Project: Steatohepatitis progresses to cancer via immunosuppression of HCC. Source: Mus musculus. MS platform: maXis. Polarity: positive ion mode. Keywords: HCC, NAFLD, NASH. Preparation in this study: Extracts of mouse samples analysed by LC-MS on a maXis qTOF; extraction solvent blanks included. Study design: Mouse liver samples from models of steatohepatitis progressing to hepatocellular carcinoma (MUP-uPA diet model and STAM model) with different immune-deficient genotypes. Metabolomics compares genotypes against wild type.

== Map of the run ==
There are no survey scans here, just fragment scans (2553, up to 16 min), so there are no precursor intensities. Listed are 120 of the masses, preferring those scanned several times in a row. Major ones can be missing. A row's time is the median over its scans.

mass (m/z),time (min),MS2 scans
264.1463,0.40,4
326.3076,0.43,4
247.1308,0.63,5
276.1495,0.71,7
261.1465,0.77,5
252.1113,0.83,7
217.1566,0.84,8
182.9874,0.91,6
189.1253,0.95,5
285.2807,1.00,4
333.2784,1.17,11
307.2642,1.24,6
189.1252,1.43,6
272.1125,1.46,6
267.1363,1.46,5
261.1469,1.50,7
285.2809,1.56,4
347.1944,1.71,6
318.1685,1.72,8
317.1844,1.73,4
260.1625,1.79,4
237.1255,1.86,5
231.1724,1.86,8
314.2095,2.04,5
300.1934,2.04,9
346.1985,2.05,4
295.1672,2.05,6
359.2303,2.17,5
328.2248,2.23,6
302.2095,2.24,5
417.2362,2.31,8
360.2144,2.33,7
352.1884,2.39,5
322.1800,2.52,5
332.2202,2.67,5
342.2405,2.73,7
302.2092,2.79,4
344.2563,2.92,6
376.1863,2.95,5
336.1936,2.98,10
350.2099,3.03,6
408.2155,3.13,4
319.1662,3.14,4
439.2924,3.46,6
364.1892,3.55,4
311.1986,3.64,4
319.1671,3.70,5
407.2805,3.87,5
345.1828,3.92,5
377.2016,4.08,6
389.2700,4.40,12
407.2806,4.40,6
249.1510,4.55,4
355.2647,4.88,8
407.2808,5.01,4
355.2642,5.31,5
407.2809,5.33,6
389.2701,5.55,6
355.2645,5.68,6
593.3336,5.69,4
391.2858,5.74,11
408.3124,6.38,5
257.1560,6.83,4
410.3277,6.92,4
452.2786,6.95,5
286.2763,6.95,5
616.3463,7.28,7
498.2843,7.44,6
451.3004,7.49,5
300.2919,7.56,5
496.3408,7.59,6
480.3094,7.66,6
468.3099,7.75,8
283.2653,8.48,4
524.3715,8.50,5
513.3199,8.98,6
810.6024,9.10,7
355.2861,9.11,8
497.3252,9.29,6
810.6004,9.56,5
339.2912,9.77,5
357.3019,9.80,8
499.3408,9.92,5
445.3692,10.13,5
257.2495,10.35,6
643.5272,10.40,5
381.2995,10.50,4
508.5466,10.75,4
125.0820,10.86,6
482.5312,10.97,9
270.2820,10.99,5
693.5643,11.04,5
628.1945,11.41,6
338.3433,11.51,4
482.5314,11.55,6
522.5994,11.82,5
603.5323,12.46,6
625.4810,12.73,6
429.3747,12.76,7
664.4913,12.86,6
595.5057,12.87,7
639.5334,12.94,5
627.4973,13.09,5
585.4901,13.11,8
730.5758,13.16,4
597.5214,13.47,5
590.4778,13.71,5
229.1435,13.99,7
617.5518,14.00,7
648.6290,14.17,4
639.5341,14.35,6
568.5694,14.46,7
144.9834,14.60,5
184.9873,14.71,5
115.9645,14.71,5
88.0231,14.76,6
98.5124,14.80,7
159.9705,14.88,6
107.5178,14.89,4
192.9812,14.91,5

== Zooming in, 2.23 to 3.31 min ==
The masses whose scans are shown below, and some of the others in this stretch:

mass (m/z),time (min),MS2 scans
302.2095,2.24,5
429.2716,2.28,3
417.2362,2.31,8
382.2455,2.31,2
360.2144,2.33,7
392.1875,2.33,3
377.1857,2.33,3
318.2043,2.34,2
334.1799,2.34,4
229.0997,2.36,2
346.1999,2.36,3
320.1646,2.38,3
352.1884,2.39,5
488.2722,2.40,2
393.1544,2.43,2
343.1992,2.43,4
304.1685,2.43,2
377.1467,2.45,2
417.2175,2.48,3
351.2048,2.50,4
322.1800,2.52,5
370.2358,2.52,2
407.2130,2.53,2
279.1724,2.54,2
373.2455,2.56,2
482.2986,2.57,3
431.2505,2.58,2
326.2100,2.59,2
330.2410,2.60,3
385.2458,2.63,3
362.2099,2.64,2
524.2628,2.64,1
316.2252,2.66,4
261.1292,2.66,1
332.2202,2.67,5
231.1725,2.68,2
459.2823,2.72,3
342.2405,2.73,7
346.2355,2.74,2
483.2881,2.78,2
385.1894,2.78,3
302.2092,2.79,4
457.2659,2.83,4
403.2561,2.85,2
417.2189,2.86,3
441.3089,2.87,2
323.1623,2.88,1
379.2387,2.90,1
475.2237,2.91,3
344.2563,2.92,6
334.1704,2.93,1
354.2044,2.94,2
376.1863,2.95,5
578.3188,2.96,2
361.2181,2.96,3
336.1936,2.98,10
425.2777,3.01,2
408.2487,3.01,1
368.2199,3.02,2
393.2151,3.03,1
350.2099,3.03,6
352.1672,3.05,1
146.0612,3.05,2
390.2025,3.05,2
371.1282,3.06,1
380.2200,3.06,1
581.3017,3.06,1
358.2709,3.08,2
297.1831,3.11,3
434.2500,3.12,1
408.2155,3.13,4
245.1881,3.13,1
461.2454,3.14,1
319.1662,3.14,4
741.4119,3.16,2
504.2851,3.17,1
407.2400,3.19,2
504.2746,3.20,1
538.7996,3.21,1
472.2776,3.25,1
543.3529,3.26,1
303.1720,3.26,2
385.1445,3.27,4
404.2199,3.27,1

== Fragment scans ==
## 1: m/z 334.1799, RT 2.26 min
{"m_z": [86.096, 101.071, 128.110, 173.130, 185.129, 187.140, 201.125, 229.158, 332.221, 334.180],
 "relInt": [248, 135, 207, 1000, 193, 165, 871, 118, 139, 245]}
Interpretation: Likely formula C17H23N3O4 ([M+H]+, ion C17H24N3O4+). A better scan would help confirm this. Estimated probability 0.74.
Assigned peaks: 86.096 = C5H12N+; 101.071 = C4H9N2O+; 173.130 = C8H17N2O2+; 185.129 = C9H17N2O2+; 201.125 = C9H17N2O3+; 334.180 = precursor

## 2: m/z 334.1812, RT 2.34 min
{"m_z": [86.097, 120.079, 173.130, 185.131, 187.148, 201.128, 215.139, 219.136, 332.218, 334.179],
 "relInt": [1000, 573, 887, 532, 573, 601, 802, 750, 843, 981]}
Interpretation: Fragments with one fitting formula: 86.097 C5H12N+. No confident formula. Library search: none.

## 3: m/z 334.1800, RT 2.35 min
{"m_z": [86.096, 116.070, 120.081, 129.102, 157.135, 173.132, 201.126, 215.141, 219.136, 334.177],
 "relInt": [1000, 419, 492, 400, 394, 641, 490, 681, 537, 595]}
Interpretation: Ion formula probably C17H24N3O4+. A better scan would help confirm this. Estimated probability 0.67.
Assigned peaks: 86.096 = C5H12N+; 116.070 = C5H10NO2+; 120.081 = C8H10N+; 129.102 = C6H13N2O+; 157.135 = C8H17N2O+; 173.132 = C13H17+; 215.141 = C10H19N2O3+; 219.136 = C9H19N2O4+; 334.177 = precursor

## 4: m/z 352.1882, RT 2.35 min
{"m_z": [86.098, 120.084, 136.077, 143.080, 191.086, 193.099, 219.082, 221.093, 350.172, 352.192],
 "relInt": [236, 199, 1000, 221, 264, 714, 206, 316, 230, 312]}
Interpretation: Likely formula C17H25N3O5 ([M+H]+, ion C17H26N3O5+). A better scan would help confirm this. Estimated probability 0.72.
Assigned peaks: 86.098 = C5H12N+; 136.077 = C8H10NO+; 143.080 = C6H11N2O2+; 191.086 = C15H11+; 193.099 = C10H13N2O2+; 219.082 = C16H11O+; 221.093 = C11H13N2O3+

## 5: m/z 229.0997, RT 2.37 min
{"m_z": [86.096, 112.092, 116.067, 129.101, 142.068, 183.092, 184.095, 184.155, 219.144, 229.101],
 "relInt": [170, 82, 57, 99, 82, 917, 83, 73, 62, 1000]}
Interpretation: Tentatively CC1=NC(C(=O)O)Cc2c1[nH]c1ccccc21 (C13H12N2O2, [M+H]+). A better scan would help confirm this. Estimated probability 0.67.
Assigned peaks: 183.092 = C12H11N2+ loss of CH2O2
Candidates for C13H12N2O2 [M+H]+, with the chance of each: 67% CC1=NC(C(=O)O)Cc2c1[nH]c1ccccc21; 33% none of these

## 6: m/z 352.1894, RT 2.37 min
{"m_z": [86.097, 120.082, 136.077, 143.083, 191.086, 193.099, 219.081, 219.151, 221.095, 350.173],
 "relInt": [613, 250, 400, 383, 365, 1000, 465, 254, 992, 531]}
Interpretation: Ion formula probably C17H26N3O5+. Estimated probability 0.61.
Assigned peaks: 86.097 = C5H12N+; 120.082 = C8H10N+; 136.077 = C8H10NO+; 143.083 = C6H11N2O2+; 191.086 = C15H11+; 193.099 = C10H13N2O2+; 219.081 = C16H11O+; 219.151 = C13H19N2O+
Candidates for C17H25N3O5 [M+H]+, with the chance of each: 7% Gly-Leu-Tyr, CC(C)CC(NC(=O)CN)C(=O)NC(Cc1ccc(O)cc1)C(=O)O; 7% Gly-Tyr-Ile, CCC(C)C(NC(=O)C(Cc1ccc(O)cc1)NC(=O)CN)C(=O)O; 6% Gly-Tyr-Leu, CC(C)CC(NC(=O)C(Cc1ccc(O)cc1)NC(=O)CN)C(=O)O; 6% Tyr-Gly-Ile, CCC(C)C(NC(=O)CNC(=O)C(N)Cc1ccc(O)cc1)C(=O)O; 74% none of these

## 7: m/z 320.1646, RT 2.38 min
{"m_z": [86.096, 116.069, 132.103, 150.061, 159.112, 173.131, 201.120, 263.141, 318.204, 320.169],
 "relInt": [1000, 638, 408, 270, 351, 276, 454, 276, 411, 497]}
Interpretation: Likely formula C16H21N3O4 ([M+H]+, ion C16H22N3O4+). A better scan would help confirm this. Estimated probability 0.83.
Assigned peaks: 86.096 = C5H12N+; 132.103 = C6H14NO2+; 159.112 = C7H15N2O2+; 173.131 = C8H17N2O2+; 263.141 = C14H19N2O3+ loss of C2H3NO
Candidates for C16H21N3O4 [M+H]+, with the chance of each: 8% Gly-Phe-Pro, NCC(=O)NC(Cc1ccccc1)C(=O)N1CCCC1C(=O)O; 8% Gly-Pro-Phe, NCC(=O)N1CCCC1C(=O)NC(Cc1ccccc1)C(=O)O; 84% none of these

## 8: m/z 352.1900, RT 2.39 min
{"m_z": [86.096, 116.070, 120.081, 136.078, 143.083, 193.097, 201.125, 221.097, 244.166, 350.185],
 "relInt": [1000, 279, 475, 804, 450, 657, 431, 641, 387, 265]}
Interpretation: Likely formula C17H25N3O5 ([M+H]+, ion C17H26N3O5+). A better scan would help confirm this. Estimated probability 0.75.
Assigned peaks: 86.096 = C5H12N+; 116.070 = C5H10NO2+; 120.081 = C8H10N+; 143.083 = C6H11N2O2+; 193.097 = C10H13N2O2+; 201.125 = C9H17N2O3+; 221.097 = C16H13O+; 244.166 = C11H22N3O3+

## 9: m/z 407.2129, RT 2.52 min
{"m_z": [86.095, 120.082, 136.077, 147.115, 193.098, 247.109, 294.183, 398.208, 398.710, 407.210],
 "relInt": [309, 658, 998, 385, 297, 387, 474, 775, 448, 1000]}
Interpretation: Fragments with one fitting formula: 86.095 C5H12N+. No confident formula. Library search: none.

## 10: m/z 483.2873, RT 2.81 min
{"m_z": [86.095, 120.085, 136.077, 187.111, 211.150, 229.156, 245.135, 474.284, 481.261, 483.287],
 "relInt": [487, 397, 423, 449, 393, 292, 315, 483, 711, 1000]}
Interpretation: Fragments with one fitting formula: 86.095 C5H12N+. No confident formula. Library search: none.

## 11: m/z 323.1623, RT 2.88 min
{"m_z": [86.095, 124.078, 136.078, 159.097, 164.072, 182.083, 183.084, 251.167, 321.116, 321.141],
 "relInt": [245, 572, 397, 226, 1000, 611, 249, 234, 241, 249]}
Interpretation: Ion formula probably C16H23N2O5+. A better scan would help confirm this. Estimated probability 0.76.
Assigned peaks: 86.095 = C5H12N+; 136.078 = C8H10NO+; 164.072 = C9H10NO2+; 182.083 = C9H12NO3+; 251.167 = C15H23O3+ loss of CN2O2

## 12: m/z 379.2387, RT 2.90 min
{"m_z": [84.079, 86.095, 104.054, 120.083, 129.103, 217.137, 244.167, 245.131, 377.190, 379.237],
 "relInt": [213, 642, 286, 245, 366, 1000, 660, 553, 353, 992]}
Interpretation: Fragments with one fitting formula: 86.095 C5H12N+, 84.079 C5H10N+. No confident formula. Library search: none.

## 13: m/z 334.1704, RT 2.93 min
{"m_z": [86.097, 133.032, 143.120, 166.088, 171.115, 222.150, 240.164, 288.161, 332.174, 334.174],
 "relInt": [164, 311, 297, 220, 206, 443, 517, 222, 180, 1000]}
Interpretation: Mass differences fit CH2O2 to 288.161. Fragments with one fitting formula: 86.097 C5H12N+. No confident formula. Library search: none.

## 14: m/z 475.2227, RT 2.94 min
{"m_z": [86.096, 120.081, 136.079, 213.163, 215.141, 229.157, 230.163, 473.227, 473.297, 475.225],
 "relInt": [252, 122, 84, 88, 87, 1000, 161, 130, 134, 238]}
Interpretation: Likely formula C20H34N4O7S ([M+H]+, ion C20H35N4O7S+). A better scan would help confirm this. Estimated probability 0.90.
Assigned peaks: 86.096 = C5H12N+; 120.081 = C8H10N+; 136.079 = C5H14NOS+; 213.163 = C16H21+; 475.225 = precursor

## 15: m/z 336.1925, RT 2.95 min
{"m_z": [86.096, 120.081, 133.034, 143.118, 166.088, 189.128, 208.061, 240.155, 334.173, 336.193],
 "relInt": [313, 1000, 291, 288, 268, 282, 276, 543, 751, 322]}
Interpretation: Tentatively Gly-Leu-Phe, CC(C)CC(NC(=O)CN)C(=O)NC(Cc1ccccc1)C(=O)O or a related isomer (C17H25N3O4, [M+H]+). A better scan would help confirm this. Estimated probability 0.51.
Assigned peaks: 86.096 = C5H12N+; 120.081 = C8H10N+; 143.118 = C7H15N2O+; 166.088 = C9H12NO2+; 189.128 = C13H17O+; 208.061 = C10H10NO4+; 336.193 = precursor

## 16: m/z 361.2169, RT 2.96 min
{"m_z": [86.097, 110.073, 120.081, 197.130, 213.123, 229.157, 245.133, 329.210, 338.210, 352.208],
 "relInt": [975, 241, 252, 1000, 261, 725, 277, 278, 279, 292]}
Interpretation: Fragments with one fitting formula: 86.097 C5H12N+. No confident formula. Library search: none.

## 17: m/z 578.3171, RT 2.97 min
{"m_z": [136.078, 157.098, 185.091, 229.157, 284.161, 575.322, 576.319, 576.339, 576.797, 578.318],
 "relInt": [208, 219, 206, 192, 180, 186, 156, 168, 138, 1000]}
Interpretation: Likely formula C26H45N5O8 ([M+Na]+, ion C26H45N5NaO8+). Another ion of the same compound would help confirm this. Estimated probability 0.78.
Assigned peaks: 136.078 = C8H10NO+; 578.318 = precursor

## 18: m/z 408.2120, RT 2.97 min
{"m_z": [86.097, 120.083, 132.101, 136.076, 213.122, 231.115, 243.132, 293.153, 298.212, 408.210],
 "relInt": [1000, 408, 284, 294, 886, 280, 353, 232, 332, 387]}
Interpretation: Ion formula probably C20H30N3O6+. A better scan would help confirm this. Estimated probability 0.67.
Assigned peaks: 86.097 = C5H12N+; 132.101 = C6H14NO2+; 136.076 = C8H10NO+; 213.122 = C10H17N2O3+; 408.210 = precursor

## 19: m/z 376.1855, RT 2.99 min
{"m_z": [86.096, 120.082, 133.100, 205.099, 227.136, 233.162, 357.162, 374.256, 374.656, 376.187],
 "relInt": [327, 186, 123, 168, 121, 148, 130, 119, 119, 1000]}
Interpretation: Ion formula probably C19H26N3O5+. Another ion of the same compound would help confirm this. Estimated probability 0.55.
Assigned peaks: 86.096 = C5H12N+; 120.082 = C8H10N+; 133.100 = C10H13+; 205.099 = C11H13N2O2+; 376.187 = precursor

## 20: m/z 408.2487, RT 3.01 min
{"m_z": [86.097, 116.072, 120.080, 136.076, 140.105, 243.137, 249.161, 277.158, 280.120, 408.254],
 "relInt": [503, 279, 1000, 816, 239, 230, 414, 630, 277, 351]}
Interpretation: Ion formula probably C21H34N3O5+. A better scan would help confirm this. Estimated probability 0.71.
Assigned peaks: 86.097 = C5H12N+; 116.072 = C5H10NO2+; 120.080 = C8H10N+; 136.076 = C8H10NO+; 249.161 = C14H21N2O2+; 280.120 = C14H18NO5+; 408.254 = precursor
Candidates for C21H33N3O5 [M+H]+, with the chance of each: 9% Leu-Tyr-Ile, CCC(C)C(NC(=O)C(Cc1ccc(O)cc1)NC(=O)C(N)CC(C)C)C(=O)O; 7% Ile-Tyr-Ile, CCC(C)C(N)C(=O)NC(Cc1ccc(O)cc1)C(=O)NC(C(=O)O)C(C)CC; 5% Tyr-Leu-Ile, CCC(C)C(NC(=O)C(CC(C)C)NC(=O)C(N)Cc1ccc(O)cc1)C(=O)O; 4% Ile-Tyr-Leu, CCC(C)C(N)C(=O)NC(Cc1ccc(O)cc1)C(=O)NC(CC(C)C)C(=O)O; 4% Neurotensin 11-13, CCC(C)C(NC(=O)C(N)Cc1ccc(O)cc1)C(=O)NC(CC(C)C)C(=O)O; 71% none of these

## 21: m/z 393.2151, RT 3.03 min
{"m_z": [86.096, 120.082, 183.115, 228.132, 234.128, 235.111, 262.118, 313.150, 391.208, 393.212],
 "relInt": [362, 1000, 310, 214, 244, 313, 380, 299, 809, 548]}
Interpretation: Likely formula C19H28N4O5 ([M+H]+, ion C19H29N4O5+). A better scan would help confirm this. Estimated probability 0.84.
Assigned peaks: 86.096 = C5H12N+; 120.082 = C8H10N+; 183.115 = C9H15N2O2+; 234.128 = C17H16N+; 262.118 = C13H16N3O3+; 313.150 = C13H21N4O5+ loss of C6H8; 393.212 = precursor
Candidates for C19H28N4O5 [M+H]+, with the chance of each: 4% Asn-Ile-Phe, CCC(C)C(NC(=O)C(N)CC(N)=O)C(=O)NC(Cc1ccccc1)C(=O)O; 3% Phe-Asn-Ile, CCC(C)C(NC(=O)C(CC(N)=O)NC(=O)C(N)Cc1ccccc1)C(=O)O; 3% Asn-Leu-Phe, CC(C)CC(NC(=O)C(N)CC(N)=O)C(=O)NC(Cc1ccccc1)C(=O)O; 90% none of these

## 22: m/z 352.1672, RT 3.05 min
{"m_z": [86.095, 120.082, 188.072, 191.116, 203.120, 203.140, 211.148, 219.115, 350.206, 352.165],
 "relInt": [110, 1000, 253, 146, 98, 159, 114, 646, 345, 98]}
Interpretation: Likely H-phe-trp-oh, NC(Cc1ccccc1)C(=O)NC(Cc1c[nH]c2ccccc12)C(=O)O or a close isomer (C20H21N3O3, [M+H]+). Estimated probability 0.74.
Assigned peaks: 86.095 = C5H12N+; 120.082 = C8H10N+; 188.072 = C11H10NO2+; 203.120 = C12H15N2O+; 211.148 = C16H19+; 352.165 = precursor

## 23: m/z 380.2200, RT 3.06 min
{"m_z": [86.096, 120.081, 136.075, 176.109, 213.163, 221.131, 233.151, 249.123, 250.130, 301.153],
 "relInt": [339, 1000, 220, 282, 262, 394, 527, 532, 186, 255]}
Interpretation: Likely formula C19H29N3O5 ([M+H]+, ion C19H30N3O5+). Estimated probability 0.73.
Assigned peaks: 86.096 = C5H12N+; 120.081 = C8H10N+; 136.075 = C8H10NO+; 176.109 = C11H14NO+; 233.151 = C10H21N2O4+; 249.123 = C13H17N2O3+; 301.153 = C17H21N2O3+
Candidates for C19H29N3O5 [M+H]+, with the chance of each: 10% Thr-Phe-Leu, CC(C)CC(NC(=O)C(Cc1ccccc1)NC(=O)C(N)C(C)O)C(=O)O; 6% Phe-Thr-Leu, CC(C)CC(NC(=O)C(NC(=O)C(N)Cc1ccccc1)C(C)O)C(=O)O; 4% CC(C)CC(NC(=O)C(CCO)NC(=O)C(N)Cc1ccccc1)C(=O)O (in silico); 3% Leu-Phe-Thr, CC(C)CC(N)C(=O)NC(Cc1ccccc1)C(=O)NC(C(=O)O)C(C)O; 77% none of these

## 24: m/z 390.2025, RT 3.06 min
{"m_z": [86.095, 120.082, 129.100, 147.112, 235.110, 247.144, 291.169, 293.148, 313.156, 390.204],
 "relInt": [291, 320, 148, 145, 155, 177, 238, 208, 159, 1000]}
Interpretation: Ion formula probably C18H29N3NaO5+. Another ion of the same compound would help confirm this. Estimated probability 0.68.
Assigned peaks: 86.095 = C5H12N+; 120.082 = C8H10N+; 147.112 = C6H15N2O2+; 390.204 = precursor

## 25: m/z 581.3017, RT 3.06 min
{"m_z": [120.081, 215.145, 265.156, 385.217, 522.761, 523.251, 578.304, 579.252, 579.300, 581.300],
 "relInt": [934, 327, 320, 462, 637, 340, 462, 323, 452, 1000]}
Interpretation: No confident formula. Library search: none.

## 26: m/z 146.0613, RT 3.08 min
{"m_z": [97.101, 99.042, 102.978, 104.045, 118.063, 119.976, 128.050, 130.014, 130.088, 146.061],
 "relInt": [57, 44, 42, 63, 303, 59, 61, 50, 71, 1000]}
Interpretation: The ion is C9H8NO+.

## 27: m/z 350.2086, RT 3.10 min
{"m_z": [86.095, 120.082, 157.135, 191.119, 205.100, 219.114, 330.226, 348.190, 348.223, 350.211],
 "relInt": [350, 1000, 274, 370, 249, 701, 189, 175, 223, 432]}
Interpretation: Tentatively Phe-Ala-Leu, CC(C)CC(NC(=O)C(C)NC(=O)C(N)Cc1ccccc1)C(=O)O or a related isomer (C18H27N3O4, [M+H]+). Estimated probability 0.69.
Assigned peaks: 86.095 = C5H12N+; 120.082 = C8H10N+; 157.135 = C8H17N2O+; 191.119 = C11H15N2O+; 219.114 = C12H15N2O2+; 350.211 = precursor
Candidates for C18H27N3O4 [M+H]+, with the chance of each: 20% Phe-Ala-Leu, CC(C)CC(NC(=O)C(C)NC(=O)C(N)Cc1ccccc1)C(=O)O; 15% Ala-Phe-Leu, CC(C)CC(NC(=O)C(Cc1ccccc1)NC(=O)C(C)N)C(=O)O; 4% Phe-Ala-Ile, CCC(C)C(NC(=O)C(C)NC(=O)C(N)Cc1ccccc1)C(=O)O; 61% none of these

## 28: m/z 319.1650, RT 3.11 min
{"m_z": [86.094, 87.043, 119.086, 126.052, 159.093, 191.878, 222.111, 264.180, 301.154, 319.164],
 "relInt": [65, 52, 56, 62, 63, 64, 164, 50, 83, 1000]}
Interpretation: Ion formula probably C17H23N2O4+. A better scan would help confirm this.

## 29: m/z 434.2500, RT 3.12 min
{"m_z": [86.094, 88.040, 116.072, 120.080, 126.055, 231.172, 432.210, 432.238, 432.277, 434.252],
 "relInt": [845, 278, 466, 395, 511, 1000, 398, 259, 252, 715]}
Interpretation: Ion formula probably C19H36N3O8+. A better scan would help confirm this. Estimated probability 0.60.
Assigned peaks: 88.040 = C3H6NO2+; 116.072 = C5H10NO2+; 120.080 = C8H10N+; 126.055 = C6H8NO2+; 231.172 = C11H23N2O3+; 434.252 = precursor

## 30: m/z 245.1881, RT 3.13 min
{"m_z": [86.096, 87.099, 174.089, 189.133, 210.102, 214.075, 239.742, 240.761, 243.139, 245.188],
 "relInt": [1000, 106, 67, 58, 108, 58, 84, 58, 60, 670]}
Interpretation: Tentatively Leucylleucine, CC(C)CC(N)C(=O)NC(CC(C)C)C(=O)O or a related isomer (C12H24N2O3, [M+H]+). Estimated probability 0.56.
Assigned peaks: 86.096 = C5H12N+; 245.188 = precursor
Candidates for C12H24N2O3 [M+H]+, with the chance of each: 7% Leucylleucine, CC(C)CC(N)C(=O)NC(CC(C)C)C(=O)O; 4% H-Leu-Ile-OH, CCC(C)C(NC(=O)C(N)CC(C)C)C(=O)O; 89% none of these

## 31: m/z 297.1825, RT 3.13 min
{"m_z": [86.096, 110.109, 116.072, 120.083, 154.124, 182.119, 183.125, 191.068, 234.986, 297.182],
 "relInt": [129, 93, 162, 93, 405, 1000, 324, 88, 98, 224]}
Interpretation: Likely formula C15H24N2O4 ([M+H]+, ion C15H25N2O4+). A better scan would help confirm this. Estimated probability 0.76.
Assigned peaks: 86.096 = C5H12N+; 116.072 = C5H10NO2+; 120.083 = C8H10N+; 154.124 = C9H16NO+; 182.119 = C10H16NO2+; 297.182 = precursor

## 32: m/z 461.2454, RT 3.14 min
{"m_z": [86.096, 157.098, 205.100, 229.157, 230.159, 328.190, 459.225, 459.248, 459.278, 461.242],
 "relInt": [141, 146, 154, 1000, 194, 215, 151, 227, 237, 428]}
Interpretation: Likely formula C20H36N4O6S ([M+H]+, ion C20H37N4O6S+). A better scan would help confirm this. Estimated probability 0.92.
Assigned peaks: 86.096 = C5H12N+; 157.098 = C7H13N2O2+; 461.242 = precursor
Candidates for C20H36N4O6S [M+H]+, with the chance of each: 11% CCC(C)C(NC(=O)C1CCCN1C(=O)C(CCSC)NC(=O)C(N)C(C)O)C(=O)O (in silico); 5% CSCCC(NC(=O)C(N)C(C)O)C(=O)N1CCCC1C(=O)NC(CC(C)C)C(=O)O (in silico); 84% none of these

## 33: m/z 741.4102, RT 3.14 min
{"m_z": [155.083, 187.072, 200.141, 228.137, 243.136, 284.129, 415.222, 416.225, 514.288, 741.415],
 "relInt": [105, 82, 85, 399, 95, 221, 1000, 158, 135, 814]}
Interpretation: Ion formula probably C33H57N8O11+. Estimated probability 0.69.
Assigned peaks: 155.083 = C7H11N2O2+; 200.141 = C9H18N3O2+; 741.415 = precursor

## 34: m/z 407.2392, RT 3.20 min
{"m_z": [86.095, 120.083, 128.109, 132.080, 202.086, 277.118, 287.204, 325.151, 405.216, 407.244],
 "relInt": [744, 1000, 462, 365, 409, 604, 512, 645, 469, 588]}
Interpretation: Fragments with one fitting formula: 86.095 C5H12N+. No confident formula. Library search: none.

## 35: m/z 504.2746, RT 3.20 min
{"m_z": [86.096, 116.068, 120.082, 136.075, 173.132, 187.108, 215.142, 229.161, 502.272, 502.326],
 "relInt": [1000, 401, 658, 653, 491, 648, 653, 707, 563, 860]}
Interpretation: Fragments with one fitting formula: 86.096 C5H12N+. No confident formula. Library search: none.

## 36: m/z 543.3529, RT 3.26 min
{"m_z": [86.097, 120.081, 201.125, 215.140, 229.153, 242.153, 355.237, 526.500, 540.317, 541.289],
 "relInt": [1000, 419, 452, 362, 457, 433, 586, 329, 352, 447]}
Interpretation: Fragments with one fitting formula: 86.097 C5H12N+. No confident formula. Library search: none.

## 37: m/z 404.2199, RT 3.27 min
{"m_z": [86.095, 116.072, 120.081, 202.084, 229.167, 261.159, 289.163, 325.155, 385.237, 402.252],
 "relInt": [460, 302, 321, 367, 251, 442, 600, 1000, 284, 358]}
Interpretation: Fragments with one fitting formula: 116.072 C5H10NO2+, 86.095 C5H12N+. Formula candidates: C21H30N3O5+ 0.10. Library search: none.

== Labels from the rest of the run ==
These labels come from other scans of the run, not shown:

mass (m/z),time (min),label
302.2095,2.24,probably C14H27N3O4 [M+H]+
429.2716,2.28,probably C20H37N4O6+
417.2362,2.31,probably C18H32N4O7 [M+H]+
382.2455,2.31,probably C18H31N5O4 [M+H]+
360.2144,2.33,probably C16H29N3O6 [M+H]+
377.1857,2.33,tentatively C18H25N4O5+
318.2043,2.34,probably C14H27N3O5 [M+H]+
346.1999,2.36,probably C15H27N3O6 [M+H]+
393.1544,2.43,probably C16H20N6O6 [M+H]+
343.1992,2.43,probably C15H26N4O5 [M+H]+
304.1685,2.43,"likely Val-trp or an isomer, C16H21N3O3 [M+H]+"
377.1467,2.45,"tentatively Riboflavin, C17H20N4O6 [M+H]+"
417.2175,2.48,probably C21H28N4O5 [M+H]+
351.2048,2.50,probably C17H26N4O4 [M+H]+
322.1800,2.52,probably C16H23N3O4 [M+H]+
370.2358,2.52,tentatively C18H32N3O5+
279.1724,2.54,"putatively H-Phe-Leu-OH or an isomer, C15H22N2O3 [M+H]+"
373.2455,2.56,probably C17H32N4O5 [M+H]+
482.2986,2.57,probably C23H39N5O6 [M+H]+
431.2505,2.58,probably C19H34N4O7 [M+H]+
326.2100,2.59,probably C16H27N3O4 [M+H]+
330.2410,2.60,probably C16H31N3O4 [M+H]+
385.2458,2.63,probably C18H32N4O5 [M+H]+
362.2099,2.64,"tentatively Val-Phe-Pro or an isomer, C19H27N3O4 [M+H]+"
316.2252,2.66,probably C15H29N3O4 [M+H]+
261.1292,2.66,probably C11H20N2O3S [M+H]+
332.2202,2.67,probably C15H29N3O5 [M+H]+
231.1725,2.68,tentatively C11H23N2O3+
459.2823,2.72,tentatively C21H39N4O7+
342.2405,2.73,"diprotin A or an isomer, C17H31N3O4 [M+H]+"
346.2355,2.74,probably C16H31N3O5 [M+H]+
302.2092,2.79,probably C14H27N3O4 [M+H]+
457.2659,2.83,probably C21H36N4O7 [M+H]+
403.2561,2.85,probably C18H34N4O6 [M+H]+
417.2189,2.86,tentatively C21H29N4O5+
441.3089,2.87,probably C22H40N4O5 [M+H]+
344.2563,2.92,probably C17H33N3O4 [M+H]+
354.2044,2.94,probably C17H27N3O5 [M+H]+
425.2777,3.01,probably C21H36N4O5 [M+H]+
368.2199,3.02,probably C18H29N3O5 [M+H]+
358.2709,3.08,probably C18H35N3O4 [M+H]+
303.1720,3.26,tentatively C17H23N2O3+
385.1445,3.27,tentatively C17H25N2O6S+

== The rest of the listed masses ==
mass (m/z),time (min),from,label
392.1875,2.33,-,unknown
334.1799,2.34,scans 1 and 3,probably C17H23N3O4 [M+H]+
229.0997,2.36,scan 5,"tentatively CC1=NC(C(=O)O)Cc2c1[nH]c1ccccc21, C13H12N2O2 [M+H]+"
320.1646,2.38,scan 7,probably C16H21N3O4 [M+H]+
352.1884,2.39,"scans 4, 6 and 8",probably C17H25N3O5 [M+H]+
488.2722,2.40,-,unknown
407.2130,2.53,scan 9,unknown
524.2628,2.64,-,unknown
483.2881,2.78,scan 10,unknown
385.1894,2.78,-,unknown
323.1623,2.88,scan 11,tentatively C16H23N2O5+
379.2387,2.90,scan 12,unknown
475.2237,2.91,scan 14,probably C20H34N4O7S [M+H]+
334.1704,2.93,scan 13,unknown
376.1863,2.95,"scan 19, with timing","tentatively C19H26N3O5+, though it may just be [M+Na]+ of the molecule that gives 354.2044 (C17H27N3O5)"
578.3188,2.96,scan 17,probably C26H45N5O8 [M+Na]+
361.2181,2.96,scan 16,unknown
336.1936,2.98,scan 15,"tentatively Gly-Leu-Phe or an isomer, C17H25N3O4 [M+H]+"
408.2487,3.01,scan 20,tentatively C21H34N3O5+
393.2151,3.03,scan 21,probably C19H28N4O5 [M+H]+
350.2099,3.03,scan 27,"tentatively Phe-Ala-Leu or an isomer, C18H27N3O4 [M+H]+"
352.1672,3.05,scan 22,"likely H-phe-trp-oh or an isomer, C20H21N3O3 [M+H]+"
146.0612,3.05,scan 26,probably C9H8NO+
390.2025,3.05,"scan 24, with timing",probably [M+Na]+ of the molecule that gives 368.2199 (C18H29N3O5)
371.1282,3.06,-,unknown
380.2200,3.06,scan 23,probably C19H29N3O5 [M+H]+
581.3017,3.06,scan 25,unknown
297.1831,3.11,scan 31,probably C15H24N2O4 [M+H]+
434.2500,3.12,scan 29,tentatively C19H36N3O8+
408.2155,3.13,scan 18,tentatively C20H30N3O6+
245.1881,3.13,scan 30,"tentatively Leucylleucine or an isomer, C12H24N2O3 [M+H]+"
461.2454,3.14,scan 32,probably C20H36N4O6S [M+H]+
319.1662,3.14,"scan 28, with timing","tentatively C17H23N2O4+, though it may just be [M+Na]+ of the molecule that gives 297.1831 (C15H24N2O4)"
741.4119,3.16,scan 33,tentatively C33H57N8O11+
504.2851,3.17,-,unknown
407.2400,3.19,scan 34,unknown
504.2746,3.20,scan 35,unknown
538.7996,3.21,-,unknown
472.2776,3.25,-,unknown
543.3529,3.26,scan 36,unknown
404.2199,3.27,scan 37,unknown

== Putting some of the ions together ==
- At 3.02 min, 2 masses probably come from one molecule, C18H29N3O5: 368.2199 [M+H]+ and 390.2025 [M+Na]+.